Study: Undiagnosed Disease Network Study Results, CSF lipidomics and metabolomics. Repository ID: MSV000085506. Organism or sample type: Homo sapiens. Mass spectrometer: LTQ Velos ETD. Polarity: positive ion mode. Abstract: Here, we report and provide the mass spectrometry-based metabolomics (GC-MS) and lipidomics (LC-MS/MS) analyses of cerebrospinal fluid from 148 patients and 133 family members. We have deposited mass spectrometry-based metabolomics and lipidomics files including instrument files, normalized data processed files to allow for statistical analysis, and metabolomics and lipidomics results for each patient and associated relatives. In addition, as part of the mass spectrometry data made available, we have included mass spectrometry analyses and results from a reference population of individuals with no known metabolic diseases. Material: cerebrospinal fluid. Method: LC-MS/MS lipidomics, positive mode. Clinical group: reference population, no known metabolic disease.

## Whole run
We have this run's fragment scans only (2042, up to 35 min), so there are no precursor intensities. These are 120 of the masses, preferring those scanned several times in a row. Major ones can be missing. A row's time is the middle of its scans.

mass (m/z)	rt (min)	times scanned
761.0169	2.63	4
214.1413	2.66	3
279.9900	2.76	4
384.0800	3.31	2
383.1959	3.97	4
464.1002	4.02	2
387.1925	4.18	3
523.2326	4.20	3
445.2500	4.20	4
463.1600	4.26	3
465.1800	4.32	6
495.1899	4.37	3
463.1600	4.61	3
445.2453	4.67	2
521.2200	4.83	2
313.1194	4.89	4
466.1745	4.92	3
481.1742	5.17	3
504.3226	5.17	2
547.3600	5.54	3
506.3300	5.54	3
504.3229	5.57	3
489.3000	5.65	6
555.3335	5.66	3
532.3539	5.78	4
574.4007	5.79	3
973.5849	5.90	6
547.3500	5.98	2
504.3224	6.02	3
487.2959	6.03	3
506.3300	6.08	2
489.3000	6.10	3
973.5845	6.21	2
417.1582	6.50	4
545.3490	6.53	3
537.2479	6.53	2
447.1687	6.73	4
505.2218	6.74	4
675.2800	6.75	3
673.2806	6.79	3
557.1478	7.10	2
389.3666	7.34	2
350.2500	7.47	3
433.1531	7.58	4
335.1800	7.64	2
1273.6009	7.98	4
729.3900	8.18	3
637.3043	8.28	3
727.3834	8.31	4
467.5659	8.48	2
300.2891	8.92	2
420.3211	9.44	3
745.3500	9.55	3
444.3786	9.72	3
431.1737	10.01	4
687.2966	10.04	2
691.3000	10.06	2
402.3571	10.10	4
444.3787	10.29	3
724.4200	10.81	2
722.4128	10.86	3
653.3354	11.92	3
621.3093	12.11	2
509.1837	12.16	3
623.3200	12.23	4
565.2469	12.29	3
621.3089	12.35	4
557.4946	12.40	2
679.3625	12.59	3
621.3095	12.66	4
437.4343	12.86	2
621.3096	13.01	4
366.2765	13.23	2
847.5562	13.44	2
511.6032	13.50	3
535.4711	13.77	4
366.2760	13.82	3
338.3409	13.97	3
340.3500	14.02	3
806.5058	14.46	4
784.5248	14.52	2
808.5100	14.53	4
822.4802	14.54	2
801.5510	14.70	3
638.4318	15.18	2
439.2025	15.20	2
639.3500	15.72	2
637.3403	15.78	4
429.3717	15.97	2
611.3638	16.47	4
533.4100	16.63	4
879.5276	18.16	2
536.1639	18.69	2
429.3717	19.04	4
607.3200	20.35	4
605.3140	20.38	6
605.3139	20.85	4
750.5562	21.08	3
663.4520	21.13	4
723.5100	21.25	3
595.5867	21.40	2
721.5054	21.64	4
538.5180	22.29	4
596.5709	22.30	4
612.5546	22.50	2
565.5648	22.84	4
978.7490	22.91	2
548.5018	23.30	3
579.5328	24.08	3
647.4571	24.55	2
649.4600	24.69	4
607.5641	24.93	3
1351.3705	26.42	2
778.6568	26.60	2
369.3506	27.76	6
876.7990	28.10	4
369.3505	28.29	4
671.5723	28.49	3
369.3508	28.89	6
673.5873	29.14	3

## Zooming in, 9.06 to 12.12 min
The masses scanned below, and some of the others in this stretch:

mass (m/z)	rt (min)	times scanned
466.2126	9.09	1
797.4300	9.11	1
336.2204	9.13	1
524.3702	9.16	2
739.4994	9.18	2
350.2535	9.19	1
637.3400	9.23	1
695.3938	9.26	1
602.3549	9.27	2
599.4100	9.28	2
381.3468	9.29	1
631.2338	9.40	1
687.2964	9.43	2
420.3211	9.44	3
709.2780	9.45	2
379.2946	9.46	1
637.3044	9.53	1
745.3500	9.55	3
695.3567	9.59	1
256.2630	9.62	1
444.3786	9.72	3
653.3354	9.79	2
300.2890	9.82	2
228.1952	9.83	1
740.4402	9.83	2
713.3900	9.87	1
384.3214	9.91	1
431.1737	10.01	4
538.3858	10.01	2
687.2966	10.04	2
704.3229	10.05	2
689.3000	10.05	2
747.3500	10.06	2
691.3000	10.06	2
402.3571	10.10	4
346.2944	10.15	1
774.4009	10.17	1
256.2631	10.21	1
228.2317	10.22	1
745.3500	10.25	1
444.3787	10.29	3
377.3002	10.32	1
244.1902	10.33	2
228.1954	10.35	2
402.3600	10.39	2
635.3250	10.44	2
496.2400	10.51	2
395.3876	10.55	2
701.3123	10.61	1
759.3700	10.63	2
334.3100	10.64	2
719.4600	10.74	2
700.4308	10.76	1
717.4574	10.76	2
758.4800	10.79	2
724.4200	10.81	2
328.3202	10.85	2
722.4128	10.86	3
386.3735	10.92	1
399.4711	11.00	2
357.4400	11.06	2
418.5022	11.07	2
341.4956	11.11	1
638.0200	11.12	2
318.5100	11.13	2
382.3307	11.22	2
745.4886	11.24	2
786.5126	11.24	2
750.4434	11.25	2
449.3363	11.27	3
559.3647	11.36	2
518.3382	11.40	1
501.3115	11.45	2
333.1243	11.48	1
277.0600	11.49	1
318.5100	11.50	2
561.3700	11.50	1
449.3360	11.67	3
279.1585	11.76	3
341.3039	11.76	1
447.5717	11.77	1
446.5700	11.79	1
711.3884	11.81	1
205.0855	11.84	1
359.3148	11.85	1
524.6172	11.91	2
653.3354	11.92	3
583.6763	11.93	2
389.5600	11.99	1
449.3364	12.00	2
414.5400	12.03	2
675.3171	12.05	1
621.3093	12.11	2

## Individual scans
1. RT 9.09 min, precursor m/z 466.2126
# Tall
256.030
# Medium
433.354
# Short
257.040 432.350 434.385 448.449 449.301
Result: Candidate ion formulas, none certain: C29H28N3O3+, score 0.14.

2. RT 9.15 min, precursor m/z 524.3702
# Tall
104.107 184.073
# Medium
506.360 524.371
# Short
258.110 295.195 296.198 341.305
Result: [M+H]+ of LPC 18:0, C26H54NO7P (rule-based lipid annotation).
Assigned peaks:
104.107 C5H14NO+
184.073 C5H15NO4P+
296.198 C13H31NO4P+
506.360 C26H53NO6P+ loss of H2O
524.371 precursor

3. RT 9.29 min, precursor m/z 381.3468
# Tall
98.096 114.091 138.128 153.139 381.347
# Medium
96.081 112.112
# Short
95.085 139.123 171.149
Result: Best ion formula, uncertain: C23H45N2O2+.
Assigned peaks:
96.081 C6H10N+
98.096 C6H12N+
112.112 C7H14N+
114.091 C6H12NO+
138.128 C9H16N+
139.123 C8H15N2+
153.139 C9H17N2+
381.347 precursor

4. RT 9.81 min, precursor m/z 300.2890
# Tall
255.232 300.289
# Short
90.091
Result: The ion is C18H38NO2+. Class: Fatty Acyls.
Assigned peaks:
90.091 C4H12NO+
255.232 C16H31O2+ loss of C2H7N
300.289 precursor

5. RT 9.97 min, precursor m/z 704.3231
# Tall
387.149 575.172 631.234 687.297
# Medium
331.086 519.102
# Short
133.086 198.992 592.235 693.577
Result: Candidate ion formulas, none certain: C34H51NNaO13+, score 0.24. Losses from the precursor: NH3 to 687.297.

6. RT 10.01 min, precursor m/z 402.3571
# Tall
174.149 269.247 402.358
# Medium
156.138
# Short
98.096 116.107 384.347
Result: Ion C23H48NO4+, likely [M+H]+ of C23H47NO4; structure open.
Assigned peaks:
156.138 C9H18NO+
174.149 C9H20NO2+
269.247 C17H33O2+
384.347 C23H46NO3+ loss of H2O
402.358 precursor

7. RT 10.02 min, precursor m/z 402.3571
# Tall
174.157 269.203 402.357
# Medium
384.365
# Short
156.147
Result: The ion is C23H48NO4+. This scan alone may not settle the call. Much of the strong signal is not assigned to this ion.

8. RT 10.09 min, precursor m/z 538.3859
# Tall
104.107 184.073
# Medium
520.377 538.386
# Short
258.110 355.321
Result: Level 3: LPC 19:0 | C27H56NO7P | [M+H]+.
Assigned peaks:
104.107 C5H14NO+
184.073 C5H15NO4P+
520.377 C27H55NO6P+ loss of H2O
538.386 precursor

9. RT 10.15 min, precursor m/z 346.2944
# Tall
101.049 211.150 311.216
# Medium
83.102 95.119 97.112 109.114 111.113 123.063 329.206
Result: Best ion formula, uncertain: C19H40NO4+. This scan alone may not settle the call. Much of the strong signal is not assigned to this ion.

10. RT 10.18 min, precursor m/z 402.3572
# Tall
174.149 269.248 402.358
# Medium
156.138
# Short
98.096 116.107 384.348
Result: Ion C23H48NO4+, likely [M+H]+ of C23H47NO4; structure open.
Assigned peaks:
156.138 C9H18NO+
174.149 C9H20NO2+
269.248 C17H33O2+
384.348 C23H46NO3+ loss of H2O
402.358 precursor

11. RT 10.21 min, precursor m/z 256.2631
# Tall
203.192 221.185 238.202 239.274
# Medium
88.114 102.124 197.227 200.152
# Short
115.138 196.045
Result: Best ion formula, uncertain: C16H34NO+. This scan alone may not settle the call. Much of the strong signal is not assigned to this ion.

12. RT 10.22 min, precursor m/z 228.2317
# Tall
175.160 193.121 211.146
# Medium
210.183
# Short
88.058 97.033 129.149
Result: Best ion formula, uncertain: C14H30NO+. This scan alone may not settle the call. Much of the strong signal is not assigned to this ion.

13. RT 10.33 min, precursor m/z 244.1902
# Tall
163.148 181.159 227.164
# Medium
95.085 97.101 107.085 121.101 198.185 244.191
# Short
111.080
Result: The ion is C13H26NO3+.
Assigned peaks:
95.085 C7H11+
97.101 C7H13+
107.085 C8H11+
111.080 C7H11O+
121.101 C9H13+
163.148 C12H19+
181.159 C12H21O+ loss of CH5NO2
198.185 C12H24NO+ loss of CH2O2
227.164 C13H23O3+ loss of NH3
244.191 precursor

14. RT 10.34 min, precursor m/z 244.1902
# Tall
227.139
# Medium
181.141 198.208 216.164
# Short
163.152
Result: The ion is C13H26NO3+. This scan alone may not settle the call. Much of the strong signal is not assigned to this ion.

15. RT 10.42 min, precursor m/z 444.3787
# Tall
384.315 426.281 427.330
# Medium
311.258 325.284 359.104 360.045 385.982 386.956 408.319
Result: Likely siloxane background ion. This scan alone may not settle the call.

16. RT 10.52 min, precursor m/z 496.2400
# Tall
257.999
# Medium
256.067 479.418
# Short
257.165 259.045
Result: [M+H]+ of C25H32F3N3O4; a weak lead is Silodosin, CC(Cc1cc2c(c(C(N)=O)c1)N(CCCO)CC2)NCCOc1ccccc1OCC(F)(F)F or something close to it.
Assigned peaks:
256.067 C14H8F2N3+
Ranked candidates for C25H32F3N3O4 [M+H]+:
Silodosin, CC(Cc1cc2c(c(C(N)=O)c1)N(CCCO)CC2)NCCOc1ccccc1OCC(F)(F)F: 48%
none of these: 52%

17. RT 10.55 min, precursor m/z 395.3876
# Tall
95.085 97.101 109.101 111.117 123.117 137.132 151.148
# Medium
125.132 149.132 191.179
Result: Ion C26H51O2+, likely [M+H]+ of C26H50O2; structure open.
Assigned peaks:
95.085 C7H11+
97.101 C7H13+
109.101 C8H13+
111.117 C8H15+
123.117 C9H15+
125.132 C9H17+
137.132 C10H17+
149.132 C11H17+
151.148 C11H19+
191.179 C14H23+

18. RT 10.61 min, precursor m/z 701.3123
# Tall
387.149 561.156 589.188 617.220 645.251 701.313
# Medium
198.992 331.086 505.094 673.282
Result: Candidate ion formulas, none certain: C35H50NaO13+, score 0.50. Losses from the precursor: C4H8 to 645.251.

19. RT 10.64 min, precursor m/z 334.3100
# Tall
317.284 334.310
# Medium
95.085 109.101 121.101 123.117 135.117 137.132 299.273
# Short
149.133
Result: The ion is C22H40NO+.
Assigned peaks:
95.085 C7H11+
109.101 C8H13+
121.101 C9H13+
123.117 C9H15+
135.117 C10H15+
137.132 C10H17+
149.133 C11H17+
299.273 C22H35+ loss of H2O + NH3
317.284 C22H37O+ loss of NH3
334.310 precursor

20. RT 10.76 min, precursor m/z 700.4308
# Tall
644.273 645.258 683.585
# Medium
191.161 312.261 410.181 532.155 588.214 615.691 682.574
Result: Best ion formula, uncertain: C42H58N3O6+. Another ion of the same compound would help confirm this. Much of the strong signal is not assigned to this ion.

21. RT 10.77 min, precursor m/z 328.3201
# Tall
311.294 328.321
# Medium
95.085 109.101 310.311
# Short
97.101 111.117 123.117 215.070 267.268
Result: Likely NAE 18:0, CCCCCCCCCCCCCCCCCC(=O)NCCO or a close isomer (C20H41NO2, [M+H]+). Class: Organonitrogen compounds.
Assigned peaks:
95.085 C7H11+
97.101 C7H13+
109.101 C8H13+
123.117 C9H15+
267.268 C18H35O+ loss of C2H7NO
310.311 C20H40NO+ loss of H2O
311.294 C20H39O2+ loss of NH3
328.321 precursor

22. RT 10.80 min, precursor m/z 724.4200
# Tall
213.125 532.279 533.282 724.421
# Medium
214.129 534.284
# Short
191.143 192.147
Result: Best ion formula, uncertain: C42H57N3NaO6+. What was isolated is the M+2 isotope of that ion.

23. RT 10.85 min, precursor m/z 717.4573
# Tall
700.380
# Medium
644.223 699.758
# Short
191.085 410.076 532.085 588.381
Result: Best ion formula, uncertain: C42H61N4O6+. This scan alone may not settle the call. Much of the strong signal is not assigned to this ion.

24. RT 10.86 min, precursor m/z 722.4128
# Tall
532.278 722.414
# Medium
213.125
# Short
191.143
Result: Tentatively Antioxidant TH-1790, Cc1cc(C(C)(C)C)c(O)c(C)c1Cn1c(=O)n(Cc2c(C)cc(C(C)(C)C)c(O)c2C)c(=O)n(Cc2c(C)cc(C(C)(C)C)c(O)c2C)c1=O (C42H57N3O6, [M+Na]+). Class: Benzene and substituted derivatives.
Assigned peaks:
191.143 C13H19O+
213.125 C13H18NaO+
722.414 precursor
Ranked candidates for C42H57N3O6 [M+Na]+:
Antioxidant TH-1790, Cc1cc(C(C)(C)C)c(O)c(C)c1Cn1c(=O)n(Cc2c(C)cc(C(C)(C)C)c(O)c2C)c(=O)n(Cc2c(C)cc(C(C)(C)C)c(O)c2C)c1=O: 57%
CCc1cc(Cn2c(=O)n(Cc3cc(CC)c(O)c(C(C)(C)C)c3)c(=O)n(Cc3cc(CC)c(O)c(C(C)(C)C)c3)c2=O)cc(C(C)(C)C)c1O: 4%
CC(C)c1cc(Cn2c(=O)n(Cc3cc(C(C)C)c(O)c(C(C)C)c3)c(=O)n(Cc3cc(C(C)C)c(O)c(C(C)C)c3)c2=O)cc(C(C)C)c1O: 4%
none of these: 35%

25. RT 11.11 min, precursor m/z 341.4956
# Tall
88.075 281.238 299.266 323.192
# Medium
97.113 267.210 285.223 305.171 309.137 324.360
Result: Fragments with one fitting formula: 88.075 C4H10NO+.

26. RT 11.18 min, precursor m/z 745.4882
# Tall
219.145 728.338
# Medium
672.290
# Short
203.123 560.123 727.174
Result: Ion C44H65N4O6+, likely [M+NH4]+ of C44H61N3O6; structure open. Another ion of the same compound would help confirm this.
Assigned peaks:
219.145 C8H19N4O3+

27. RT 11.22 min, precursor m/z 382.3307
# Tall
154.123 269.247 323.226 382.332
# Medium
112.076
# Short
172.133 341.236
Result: The ion is C23H44NO3+.
Assigned peaks:
112.076 C6H10NO+
154.123 C9H16NO+
172.133 C9H18NO2+
269.247 C17H33O2+
382.332 precursor

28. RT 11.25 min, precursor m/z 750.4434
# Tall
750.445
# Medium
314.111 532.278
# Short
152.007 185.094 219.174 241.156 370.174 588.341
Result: Comes out with scan 26, and the two masses fit one molecule, C44H61N3O6, as [M+NH4]+ there and [M+Na]+ here. So this ion is probably C44H61N3NaO6+.
Assigned peaks:
152.007 C3H3N3NaO3+
185.094 C11H14NaO+
219.174 C15H23O+
241.156 C15H22NaO+
314.111 C14H17N3NaO4+
370.174 C18H25N3NaO4+
750.445 precursor
Ranked candidates for C44H61N3O6 [M+Na]+:
CC(C)(C)c1cc(Cn2c(=O)n(Cc3cc(C(C)(C)C)c(O)c(C(C)(C)C)c3)c(=O)n(Cc3cc(C(C)(C)C)c(O)c(C(C)(C)C)c3)c2=O)ccc1O: 24%
CCCCc1cc(O)ccc1Cn1c(=O)n(Cc2cc(CCCC)c(O)c(CCCC)c2)c(=O)n(Cc2cc(CCCC)c(O)c(CCCC)c2)c1=O: 3%
none of these: 73%

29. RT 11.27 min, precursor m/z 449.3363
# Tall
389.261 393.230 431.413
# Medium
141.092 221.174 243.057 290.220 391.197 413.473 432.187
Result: Best ion formula, uncertain: C26H45N2O4+. This scan alone may not settle the call. Much of the strong signal is not assigned to this ion.

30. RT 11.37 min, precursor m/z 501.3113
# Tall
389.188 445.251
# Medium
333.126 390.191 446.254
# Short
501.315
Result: Ion C30H46O4P+, likely [M+H]+ of C30H45O4P; structure open.
Assigned peaks:
333.126 C18H22O4P+
389.188 C22H30O4P+
445.251 C26H38O4P+ loss of C4H8
501.315 precursor
Ranked candidates for C30H45O4P [M+H]+:
CC1c2cc(C(C)(C)C)cc(C(C)(C)C)c2OP(=O)(O)Oc2c1cc(C(C)(C)C)cc2C(C)(C)C: 22%
Cc1c(C(C)(C)C)cc(C(C)(C)C)c2c1-c1c(C)c(C(C)(C)C)cc(C(C)(C)C)c1OP(=O)(O)O2: 6%
CC(C)(C)c1cc2c(c(C(C)(C)C)c1)OP(=O)(O)Oc1c(cc(C(C)(C)C)cc1C(C)(C)C)CC2: 4%
none of these: 68%

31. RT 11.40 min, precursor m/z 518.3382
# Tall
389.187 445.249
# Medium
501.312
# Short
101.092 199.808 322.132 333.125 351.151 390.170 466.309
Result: Elutes with scan 30, and the two masses fit one molecule, C30H45O4P, as [M+H]+ there and [M+NH4]+ here. So this ion is probably C30H49NO4P+.
Assigned peaks:
333.125 C18H22O4P+
389.187 C22H30O4P+
445.249 C26H38O4P+ loss of C4H11N
501.312 C30H46O4P+ loss of NH3

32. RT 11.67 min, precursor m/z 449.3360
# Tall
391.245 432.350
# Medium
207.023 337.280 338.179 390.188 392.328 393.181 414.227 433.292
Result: Best ion formula, uncertain: C26H45N2O4+. This scan alone may not settle the call.

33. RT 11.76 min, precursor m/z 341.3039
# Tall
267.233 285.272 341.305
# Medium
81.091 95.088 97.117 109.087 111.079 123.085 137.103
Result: The ion is C21H41O3+. This scan alone may not settle the call. Much of the strong signal is not assigned to this ion.

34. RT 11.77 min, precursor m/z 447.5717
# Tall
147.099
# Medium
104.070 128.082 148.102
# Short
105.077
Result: Fragments with one fitting formula: 128.082 C5H10N3O+, 104.070 C4H10NO2+.

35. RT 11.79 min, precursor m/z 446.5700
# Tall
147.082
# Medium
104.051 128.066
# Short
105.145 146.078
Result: Likely siloxane background ion. This scan alone may not settle the call.

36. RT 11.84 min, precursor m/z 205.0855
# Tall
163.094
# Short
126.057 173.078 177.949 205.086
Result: Best ion formula, uncertain: C12H13O3+. Much of the strong signal is not assigned to this ion.

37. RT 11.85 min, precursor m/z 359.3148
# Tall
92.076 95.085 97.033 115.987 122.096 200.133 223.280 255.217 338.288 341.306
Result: Best ion formula, uncertain: C21H43O4+.

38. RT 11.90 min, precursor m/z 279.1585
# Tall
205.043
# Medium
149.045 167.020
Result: The ion is C16H23O4+. This scan alone may not settle the call. Much of the strong signal is not assigned to this ion.

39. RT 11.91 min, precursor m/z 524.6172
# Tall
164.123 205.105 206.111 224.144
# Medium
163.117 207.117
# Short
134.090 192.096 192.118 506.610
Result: Likely inorganic or metal-containing ion. This scan alone may not settle the call.

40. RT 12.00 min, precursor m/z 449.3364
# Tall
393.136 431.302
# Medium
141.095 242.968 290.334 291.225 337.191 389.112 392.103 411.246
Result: Best ion formula, uncertain: C26H45N2O4+.

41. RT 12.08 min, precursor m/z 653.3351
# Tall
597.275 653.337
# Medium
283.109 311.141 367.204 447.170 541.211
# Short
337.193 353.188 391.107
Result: Candidate ion formulas, none certain: C34H55O8P2+, score 0.23. Losses from the precursor: C4H8 to 597.275.

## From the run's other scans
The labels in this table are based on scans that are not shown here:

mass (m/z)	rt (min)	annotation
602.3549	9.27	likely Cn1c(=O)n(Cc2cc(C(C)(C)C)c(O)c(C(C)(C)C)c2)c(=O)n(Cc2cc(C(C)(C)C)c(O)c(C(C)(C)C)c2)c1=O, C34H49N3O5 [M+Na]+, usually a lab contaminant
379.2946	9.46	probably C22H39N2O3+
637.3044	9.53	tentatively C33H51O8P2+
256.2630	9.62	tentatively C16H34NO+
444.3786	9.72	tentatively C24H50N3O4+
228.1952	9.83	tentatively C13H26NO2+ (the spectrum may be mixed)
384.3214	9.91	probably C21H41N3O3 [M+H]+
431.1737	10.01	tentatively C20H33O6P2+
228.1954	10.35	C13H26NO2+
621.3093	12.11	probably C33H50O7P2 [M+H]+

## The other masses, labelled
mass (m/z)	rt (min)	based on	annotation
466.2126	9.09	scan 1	unlabelled
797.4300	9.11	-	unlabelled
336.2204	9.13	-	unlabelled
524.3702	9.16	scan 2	LPC 18:0, C26H54NO7P [M+H]+
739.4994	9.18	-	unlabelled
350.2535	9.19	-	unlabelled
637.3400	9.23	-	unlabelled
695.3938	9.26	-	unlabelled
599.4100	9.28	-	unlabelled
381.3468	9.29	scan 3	tentatively C23H45N2O2+
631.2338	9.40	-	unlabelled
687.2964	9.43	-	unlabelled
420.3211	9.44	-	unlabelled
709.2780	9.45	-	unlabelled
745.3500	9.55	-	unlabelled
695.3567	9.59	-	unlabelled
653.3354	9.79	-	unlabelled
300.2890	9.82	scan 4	C18H38NO2+
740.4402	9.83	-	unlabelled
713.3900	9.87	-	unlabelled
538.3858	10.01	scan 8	LPC 19:0, C27H56NO7P [M+H]+
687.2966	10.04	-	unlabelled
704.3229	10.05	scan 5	unlabelled
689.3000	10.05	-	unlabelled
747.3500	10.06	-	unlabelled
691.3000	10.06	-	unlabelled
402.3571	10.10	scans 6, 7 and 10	probably C23H47NO4 [M+H]+
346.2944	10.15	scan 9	tentatively C19H40NO4+ (the spectrum may be mixed)
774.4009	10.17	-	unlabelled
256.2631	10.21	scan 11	tentatively C16H34NO+ (the spectrum may be mixed)
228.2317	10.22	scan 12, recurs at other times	tentatively C14H30NO+ (the spectrum may be mixed) (perhaps background, or a peak's tail)
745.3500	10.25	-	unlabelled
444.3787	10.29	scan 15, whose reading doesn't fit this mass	unlabelled
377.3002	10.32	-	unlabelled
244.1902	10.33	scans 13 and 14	C13H26NO3+
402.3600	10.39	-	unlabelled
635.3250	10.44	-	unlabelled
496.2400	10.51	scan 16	tentatively Silodosin or an isomer, C25H32F3N3O4 [M+H]+
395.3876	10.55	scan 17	probably C26H50O2 [M+H]+
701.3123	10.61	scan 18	unlabelled
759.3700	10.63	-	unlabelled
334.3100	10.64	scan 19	C22H40NO+
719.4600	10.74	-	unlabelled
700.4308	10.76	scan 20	tentatively C42H58N3O6+ (the spectrum may be mixed)
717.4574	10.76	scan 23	tentatively C42H61N4O6+ (the spectrum may be mixed)
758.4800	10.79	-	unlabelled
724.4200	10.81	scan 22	perhaps an isotope peak of C42H57N3NaO6+
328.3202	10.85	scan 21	likely NAE 18:0 or an isomer, C20H41NO2 [M+H]+
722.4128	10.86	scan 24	tentatively Antioxidant TH-1790, C42H57N3O6 [M+Na]+, usually a lab contaminant
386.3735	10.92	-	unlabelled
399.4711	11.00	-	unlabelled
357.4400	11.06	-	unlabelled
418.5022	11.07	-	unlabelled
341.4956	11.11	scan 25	unlabelled
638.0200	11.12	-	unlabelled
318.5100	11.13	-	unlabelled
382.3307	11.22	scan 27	C23H44NO3+
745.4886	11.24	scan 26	probably C44H61N3O6 [M+NH4]+
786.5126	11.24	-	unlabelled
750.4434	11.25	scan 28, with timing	probably [M+Na]+ of the molecule that gives 745.4886 (C44H61N3O6)
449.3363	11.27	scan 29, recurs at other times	tentatively C26H45N2O4+ (the spectrum may be mixed) (perhaps background, or a peak's tail)
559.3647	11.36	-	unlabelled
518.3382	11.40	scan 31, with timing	probably [M+NH4]+ of the molecule that gives 501.3115 (C30H45O4P)
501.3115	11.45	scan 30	probably C30H45O4P [M+H]+
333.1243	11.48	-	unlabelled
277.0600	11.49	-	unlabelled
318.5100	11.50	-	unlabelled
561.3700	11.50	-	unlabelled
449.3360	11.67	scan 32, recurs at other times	tentatively C26H45N2O4+ (perhaps background, or a peak's tail)
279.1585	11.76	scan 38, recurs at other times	probably C16H23O4+ (the spectrum may be mixed) (perhaps background, or a peak's tail)
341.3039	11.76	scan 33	probably C21H41O3+ (the spectrum may be mixed)
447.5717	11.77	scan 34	unlabelled
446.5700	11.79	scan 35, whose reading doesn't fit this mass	unlabelled
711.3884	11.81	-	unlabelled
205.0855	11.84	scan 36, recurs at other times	tentatively C12H13O3+ (the spectrum may be mixed) (perhaps background, or a peak's tail)
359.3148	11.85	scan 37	tentatively C21H43O4+
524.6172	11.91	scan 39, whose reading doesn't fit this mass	unlabelled
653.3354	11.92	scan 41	unlabelled
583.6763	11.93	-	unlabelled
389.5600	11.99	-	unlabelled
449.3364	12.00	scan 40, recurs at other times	tentatively C26H45N2O4+ (perhaps background, or a peak's tail)
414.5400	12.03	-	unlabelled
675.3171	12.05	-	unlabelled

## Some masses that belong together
- At 11.24 min, 2 masses probably come from one molecule, C44H61N3O6: 745.4886 [M+NH4]+ and 750.4434 [M+Na]+.
- At 11.45 min, 2 masses probably come from one molecule, C30H45O4P: 501.3115 [M+H]+ and 518.3382 [M+NH4]+.